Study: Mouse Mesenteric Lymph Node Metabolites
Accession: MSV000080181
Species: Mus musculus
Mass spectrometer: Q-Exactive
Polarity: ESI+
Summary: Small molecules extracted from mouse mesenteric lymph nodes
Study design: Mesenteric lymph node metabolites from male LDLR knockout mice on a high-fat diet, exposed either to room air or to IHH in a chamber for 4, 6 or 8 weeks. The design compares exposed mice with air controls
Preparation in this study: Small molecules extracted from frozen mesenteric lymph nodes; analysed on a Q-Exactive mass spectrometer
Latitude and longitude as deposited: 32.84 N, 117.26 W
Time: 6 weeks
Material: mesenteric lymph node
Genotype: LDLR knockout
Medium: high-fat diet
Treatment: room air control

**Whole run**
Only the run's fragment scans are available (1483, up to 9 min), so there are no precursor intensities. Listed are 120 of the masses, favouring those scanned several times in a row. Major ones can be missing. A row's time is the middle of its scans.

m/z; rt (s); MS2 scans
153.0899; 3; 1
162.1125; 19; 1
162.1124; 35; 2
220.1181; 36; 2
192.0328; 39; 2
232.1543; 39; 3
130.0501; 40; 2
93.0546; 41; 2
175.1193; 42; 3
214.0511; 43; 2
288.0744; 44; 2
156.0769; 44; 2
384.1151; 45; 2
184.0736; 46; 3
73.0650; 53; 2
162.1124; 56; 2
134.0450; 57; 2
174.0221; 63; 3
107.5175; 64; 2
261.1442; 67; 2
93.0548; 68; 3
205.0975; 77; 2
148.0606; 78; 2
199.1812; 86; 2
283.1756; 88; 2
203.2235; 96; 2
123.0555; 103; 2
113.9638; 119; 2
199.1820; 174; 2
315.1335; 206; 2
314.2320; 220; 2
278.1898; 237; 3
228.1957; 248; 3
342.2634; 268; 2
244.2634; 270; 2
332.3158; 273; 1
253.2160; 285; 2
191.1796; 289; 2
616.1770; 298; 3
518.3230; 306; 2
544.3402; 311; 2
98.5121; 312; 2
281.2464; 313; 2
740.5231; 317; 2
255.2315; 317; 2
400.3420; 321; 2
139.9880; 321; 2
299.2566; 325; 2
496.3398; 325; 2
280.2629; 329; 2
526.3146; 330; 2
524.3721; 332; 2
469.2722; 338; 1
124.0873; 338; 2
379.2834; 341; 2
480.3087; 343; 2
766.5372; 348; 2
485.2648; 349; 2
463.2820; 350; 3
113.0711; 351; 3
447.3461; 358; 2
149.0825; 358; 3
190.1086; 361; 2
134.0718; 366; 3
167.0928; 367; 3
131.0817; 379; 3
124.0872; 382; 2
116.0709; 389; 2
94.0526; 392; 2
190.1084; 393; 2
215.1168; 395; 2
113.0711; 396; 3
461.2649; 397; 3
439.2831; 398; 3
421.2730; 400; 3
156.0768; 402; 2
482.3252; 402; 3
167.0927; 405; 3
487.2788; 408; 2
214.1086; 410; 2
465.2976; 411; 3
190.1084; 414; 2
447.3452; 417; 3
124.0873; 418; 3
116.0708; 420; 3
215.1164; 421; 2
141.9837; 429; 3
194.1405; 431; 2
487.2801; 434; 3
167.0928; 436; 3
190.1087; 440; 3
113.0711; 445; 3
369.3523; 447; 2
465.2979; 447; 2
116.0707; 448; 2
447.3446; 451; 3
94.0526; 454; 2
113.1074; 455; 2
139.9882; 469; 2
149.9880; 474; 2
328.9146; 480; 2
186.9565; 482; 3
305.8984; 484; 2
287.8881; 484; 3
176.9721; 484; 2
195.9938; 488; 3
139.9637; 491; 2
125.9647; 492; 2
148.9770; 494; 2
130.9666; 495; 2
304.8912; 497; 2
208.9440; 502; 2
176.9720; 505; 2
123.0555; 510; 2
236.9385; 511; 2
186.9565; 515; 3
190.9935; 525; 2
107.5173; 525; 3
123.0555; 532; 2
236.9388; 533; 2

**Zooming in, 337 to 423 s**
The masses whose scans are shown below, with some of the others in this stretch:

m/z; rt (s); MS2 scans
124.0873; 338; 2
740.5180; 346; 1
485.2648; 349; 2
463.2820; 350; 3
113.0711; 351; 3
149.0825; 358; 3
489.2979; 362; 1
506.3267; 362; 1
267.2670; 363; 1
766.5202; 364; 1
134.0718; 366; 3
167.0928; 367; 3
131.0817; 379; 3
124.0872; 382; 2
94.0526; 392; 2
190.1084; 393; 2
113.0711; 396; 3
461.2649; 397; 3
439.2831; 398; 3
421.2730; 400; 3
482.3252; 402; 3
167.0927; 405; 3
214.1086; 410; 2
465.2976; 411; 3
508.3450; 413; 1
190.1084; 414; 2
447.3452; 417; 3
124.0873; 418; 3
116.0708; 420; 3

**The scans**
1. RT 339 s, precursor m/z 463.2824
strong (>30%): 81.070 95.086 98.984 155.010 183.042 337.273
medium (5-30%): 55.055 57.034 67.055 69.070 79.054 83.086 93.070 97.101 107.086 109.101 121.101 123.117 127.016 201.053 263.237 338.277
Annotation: Tentatively CCCCCC=CCC=CCCCCCCCC(=O)OCC(O)COP(=O)(O)OCC or a related isomer (C23H43O7P, [M+H]+). Confidence 0.60. Likely class: Glycerophospholipids.
Peak assignments: m/z 55.055 C4H7+; m/z 57.034 C3H5O+; m/z 67.055 C5H7+; m/z 69.070 C5H9+; m/z 79.054 C6H7+; m/z 81.070 C6H9+; m/z 83.086 C6H11+; m/z 93.070 C7H9+; m/z 95.086 C7H11+; m/z 97.101 C7H13+; m/z 98.984 H4O4P+; m/z 107.086 C8H11+; m/z 109.101 C8H13+; m/z 121.101 C9H13+; m/z 123.117 C9H15+; m/z 127.016 C2H8O4P+; m/z 155.010 C3H8O5P+; m/z 183.042 C5H12O5P+; m/z 201.053 C5H14O6P+; m/z 263.237 C18H31O+; m/z 337.273 C21H37O3+

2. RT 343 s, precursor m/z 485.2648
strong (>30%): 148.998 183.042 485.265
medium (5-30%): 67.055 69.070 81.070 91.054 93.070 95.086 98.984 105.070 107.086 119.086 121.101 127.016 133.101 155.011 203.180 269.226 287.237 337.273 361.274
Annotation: Comes out with scan 1, and together they fit one molecule, C23H43O7P, as [M+H]+ there and [M+Na]+ here. That would make the ion C23H43NaO7P+.
Structure candidates for C23H43O7P [M+Na]+, most likely first: CCCCCC=CCC=CCCCCCCCC(=O)OCC(O)COP(=O)(O)OCC: 0.47; CCCCCC=CCC=CCCCCCCCC(=O)OC(CO)COP(=O)(O)OCC (in silico): 0.04; not listed: 0.49
Peak assignments: m/z 67.055 C5H7+; m/z 69.070 C5H9+; m/z 81.070 C6H9+; m/z 91.054 C7H7+; m/z 93.070 C7H9+; m/z 95.086 C7H11+; m/z 105.070 C8H9+; m/z 107.086 C8H11+; m/z 119.086 C9H11+; m/z 121.101 C9H13+; m/z 133.101 C10H13+; m/z 148.998 C2H7NaO4P+; m/z 203.180 C15H23+; m/z 361.274 C21H38NaO3+; m/z 485.265 precursor

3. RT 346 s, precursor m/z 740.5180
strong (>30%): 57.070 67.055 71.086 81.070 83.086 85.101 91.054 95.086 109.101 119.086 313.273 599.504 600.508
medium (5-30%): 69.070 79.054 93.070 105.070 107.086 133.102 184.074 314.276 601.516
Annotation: Composition C41H75NO8P+; not identified further. Confidence 1.00. Likely class: Glycerophospholipids.
Peak assignments: m/z 57.070 C4H9+; m/z 67.055 C5H7+; m/z 69.070 C5H9+; m/z 71.086 C5H11+; m/z 79.054 C6H7+; m/z 81.070 C6H9+; m/z 83.086 C6H11+; m/z 85.101 C6H13+; m/z 91.054 C7H7+; m/z 93.070 C7H9+; m/z 95.086 C7H11+; m/z 105.070 C8H9+; m/z 107.086 C8H11+; m/z 109.101 C8H13+; m/z 119.086 C9H11+; m/z 133.102 C10H13+; m/z 184.074 C5H15NO4P+; m/z 313.273 C19H37O3+; m/z 599.504 C39H67O4+; m/z 601.516 C39H69O4+

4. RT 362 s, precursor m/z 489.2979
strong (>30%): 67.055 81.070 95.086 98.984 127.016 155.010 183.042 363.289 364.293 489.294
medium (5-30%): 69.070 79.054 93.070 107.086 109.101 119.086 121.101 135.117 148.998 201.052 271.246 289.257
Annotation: Ion C25H46O7P+, likely [M+H]+ of C25H45O7P; structure open. Confidence 0.80. Likely class: Glycerophospholipids.
Structure candidates for C25H45O7P [M+H]+, most likely first: CCC=CCC=CCC=CCCCCCCCCCC(=O)OCC(O)COP(=O)(O)OCC (in silico): 0.16; not listed: 0.84
Peak assignments: m/z 67.055 C5H7+; m/z 69.070 C5H9+; m/z 79.054 C6H7+; m/z 81.070 C6H9+; m/z 93.070 C7H9+; m/z 95.086 C7H11+; m/z 98.984 H4O4P+; m/z 107.086 C8H11+; m/z 109.101 C8H13+; m/z 119.086 C9H11+; m/z 121.101 C9H13+; m/z 127.016 C2H8O4P+; m/z 135.117 C10H15+; m/z 155.010 C3H8O5P+; m/z 183.042 C5H12O5P+; m/z 201.052 C5H14O6P+; m/z 363.289 C23H39O3+; m/z 489.294 precursor

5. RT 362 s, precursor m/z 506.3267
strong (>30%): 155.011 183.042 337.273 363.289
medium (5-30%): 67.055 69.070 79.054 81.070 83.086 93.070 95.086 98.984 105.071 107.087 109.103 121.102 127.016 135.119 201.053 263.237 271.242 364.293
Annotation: Comes out with scan 4, and the two masses fit one molecule, C25H45O7P, as [M+H]+ there and [M+NH4]+ here. Without that clue: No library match. Candidate ion formulas, none certain: C25H49NO7P+, score 0.09. Fragments with one fitting formula: 121.102 C9H13+, 95.086 C7H11+, 93.070 C7H9+, 83.086 C6H11+, 81.070 C6H9+, 79.054 C6H7+, 69.070 C5H9+, 67.055 C5H7+.

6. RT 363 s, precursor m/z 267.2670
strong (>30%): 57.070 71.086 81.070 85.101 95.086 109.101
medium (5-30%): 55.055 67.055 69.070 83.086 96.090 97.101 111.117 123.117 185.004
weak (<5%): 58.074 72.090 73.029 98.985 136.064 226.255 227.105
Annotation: Composition C18H35O+; not identified further. Confidence 1.00. Likely class: Fatty Acyls.
Peak assignments: m/z 55.055 C4H7+; m/z 57.070 C4H9+; m/z 67.055 C5H7+; m/z 69.070 C5H9+; m/z 71.086 C5H11+; m/z 81.070 C6H9+; m/z 83.086 C6H11+; m/z 85.101 C6H13+; m/z 95.086 C7H11+; m/z 97.101 C7H13+; m/z 109.101 C8H13+; m/z 111.117 C8H15+; m/z 123.117 C9H15+

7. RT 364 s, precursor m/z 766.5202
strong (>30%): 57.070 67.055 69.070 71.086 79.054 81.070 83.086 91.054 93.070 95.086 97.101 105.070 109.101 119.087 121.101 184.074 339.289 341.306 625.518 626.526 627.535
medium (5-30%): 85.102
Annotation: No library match. No formula scored well. Fragments with one fitting formula: 121.101 C9H13+, 109.101 C8H13+, 105.070 C8H9+, 97.101 C7H13+, 95.086 C7H11+, 93.070 C7H9+, 91.054 C7H7+, 85.102 C6H13+, 83.086 C6H11+, 81.070 C6H9+, 79.054 C6H7+, 71.086 C5H11+, 69.070 C5H9+, 67.055 C5H7+, 57.070 C4H9+. Commonly read as 91.054 (benzyl or tropylium), though other structures fit.

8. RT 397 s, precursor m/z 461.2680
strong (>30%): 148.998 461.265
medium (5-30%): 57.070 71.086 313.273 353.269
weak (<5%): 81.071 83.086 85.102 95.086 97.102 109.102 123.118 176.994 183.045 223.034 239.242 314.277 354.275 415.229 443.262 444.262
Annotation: Tentatively CCCCCCCCCCCCCCCC(=O)OCC(O)COP(=O)(O)OCC or a related isomer (C21H43O7P, [M+Na]+). Confidence 0.53. Likely class: Glycerophospholipids.
Peak assignments: m/z 57.070 C4H9+; m/z 71.086 C5H11+; m/z 81.071 C6H9+; m/z 85.102 C6H13+; m/z 95.086 C7H11+; m/z 148.998 C2H7NaO4P+; m/z 223.034 C5H13NaO6P+; m/z 313.273 C19H37O3+; m/z 461.265 precursor

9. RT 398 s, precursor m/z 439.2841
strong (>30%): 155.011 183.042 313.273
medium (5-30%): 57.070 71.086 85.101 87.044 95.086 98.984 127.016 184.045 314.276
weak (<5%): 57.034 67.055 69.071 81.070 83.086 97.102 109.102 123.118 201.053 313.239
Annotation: Appears at about the same time as scan 8, and together they fit one molecule, C21H43O7P, as [M+Na]+ there and [M+H]+ here. Tentatively CCCCCCCCCCCCCCCC(=O)OCC(O)COP(=O)(O)OCC or a related isomer (C21H43O7P, [M+H]+). Confidence 0.66. Likely class: Glycerophospholipids.
Peak assignments: m/z 57.070 C4H9+; m/z 71.086 C5H11+; m/z 83.086 C6H11+; m/z 85.101 C6H13+; m/z 87.044 C4H7O2+; m/z 95.086 C7H11+; m/z 98.984 H4O4P+; m/z 127.016 C2H8O4P+; m/z 155.011 C3H8O5P+; m/z 183.042 C5H12O5P+; m/z 201.053 C5H14O6P+; m/z 313.273 C19H37O3+

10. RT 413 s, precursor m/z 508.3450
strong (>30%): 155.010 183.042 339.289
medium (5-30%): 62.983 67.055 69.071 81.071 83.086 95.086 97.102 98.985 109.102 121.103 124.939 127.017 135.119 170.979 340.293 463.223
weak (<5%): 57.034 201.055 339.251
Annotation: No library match. No formula scored well. Fragments with one fitting formula: 109.102 C8H13+, 97.102 C7H13+, 95.086 C7H11+, 83.086 C6H11+, 81.071 C6H9+, 69.071 C5H9+, 67.055 C5H7+.

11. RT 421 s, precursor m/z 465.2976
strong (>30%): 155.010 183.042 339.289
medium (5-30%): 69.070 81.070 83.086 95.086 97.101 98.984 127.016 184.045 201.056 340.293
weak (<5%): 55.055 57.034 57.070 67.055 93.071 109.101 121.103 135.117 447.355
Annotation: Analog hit: LPA 18:1 | [M+H]+ | delta +28.0313 | +C2H4. Formula C23H45O7P, [M+H]+. The scaffold is a hypothesis.
Peak assignments: m/z 81.070 C6H9+; m/z 83.086 C6H11+; m/z 93.071 C7H9+; m/z 95.086 C7H11+; m/z 97.101 C7H13+; m/z 98.984 H4O4P+; m/z 109.101 C8H13+; m/z 127.016 C2H8O4P+; m/z 135.117 C10H15+; m/z 155.010 C3H8O5P+; m/z 183.042 C5H12O5P+; m/z 339.289 C21H39O3+

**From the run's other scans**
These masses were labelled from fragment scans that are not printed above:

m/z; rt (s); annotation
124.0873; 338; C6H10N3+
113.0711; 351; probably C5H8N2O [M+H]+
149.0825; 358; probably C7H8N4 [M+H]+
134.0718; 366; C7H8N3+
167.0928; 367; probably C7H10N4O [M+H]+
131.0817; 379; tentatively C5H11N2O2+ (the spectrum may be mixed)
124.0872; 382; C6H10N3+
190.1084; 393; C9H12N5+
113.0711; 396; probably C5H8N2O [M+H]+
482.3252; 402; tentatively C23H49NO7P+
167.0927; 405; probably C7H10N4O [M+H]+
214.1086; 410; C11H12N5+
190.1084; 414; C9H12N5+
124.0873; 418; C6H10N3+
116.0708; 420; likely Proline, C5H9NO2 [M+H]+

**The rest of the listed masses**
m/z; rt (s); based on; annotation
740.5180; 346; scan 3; C41H75NO8P+
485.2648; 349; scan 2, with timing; probably [M+Na]+ of the molecule that gives 463.2820 (tentatively CCCCCC=CCC=CCCCCCCCC(=O)OCC(O)COP(=O)(O)OCC or an isomer)
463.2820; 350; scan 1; tentatively CCCCCC=CCC=CCCCCCCCC(=O)OCC(O)COP(=O)(O)OCC or an isomer, C23H43O7P [M+H]+
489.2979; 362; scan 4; probably C25H45O7P [M+H]+
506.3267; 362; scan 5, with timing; probably [M+NH4]+ of the molecule that gives 489.2979 (C25H45O7P)
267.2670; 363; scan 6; C18H35O+
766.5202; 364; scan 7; unassigned
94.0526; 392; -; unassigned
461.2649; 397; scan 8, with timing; probably [M+Na]+ of the molecule that gives 439.2831 (tentatively CCCCCCCCCCCCCCCC(=O)OCC(O)COP(=O)(O)OCC or an isomer)
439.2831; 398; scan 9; tentatively CCCCCCCCCCCCCCCC(=O)OCC(O)COP(=O)(O)OCC or an isomer, C21H43O7P [M+H]+
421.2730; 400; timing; probably [M+H-H2O]+ of the molecule that gives 439.2831 (tentatively CCCCCCCCCCCCCCCC(=O)OCC(O)COP(=O)(O)OCC or an isomer)
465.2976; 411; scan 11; probably C23H45O7P [M+H]+
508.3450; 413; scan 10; unassigned
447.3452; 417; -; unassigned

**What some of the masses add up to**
- At 350 s, 2 masses probably come from one molecule, tentatively CCCCCC=CCC=CCCCCCCCC(=O)OCC(O)COP(=O)(O)OCC or an isomer (C23H43O7P): 463.2820 [M+H]+ and 485.2648 [M+Na]+.
- At 362 s, 2 masses probably come from one molecule, C25H45O7P: 489.2979 [M+H]+ and 506.3267 [M+NH4]+.
- At 398 s, 3 masses probably come from one molecule, tentatively CCCCCCCCCCCCCCCC(=O)OCC(O)COP(=O)(O)OCC or an isomer (C21H43O7P): 439.2831 [M+H]+, 461.2649 [M+Na]+ and 421.2730 [M+H-H2O]+.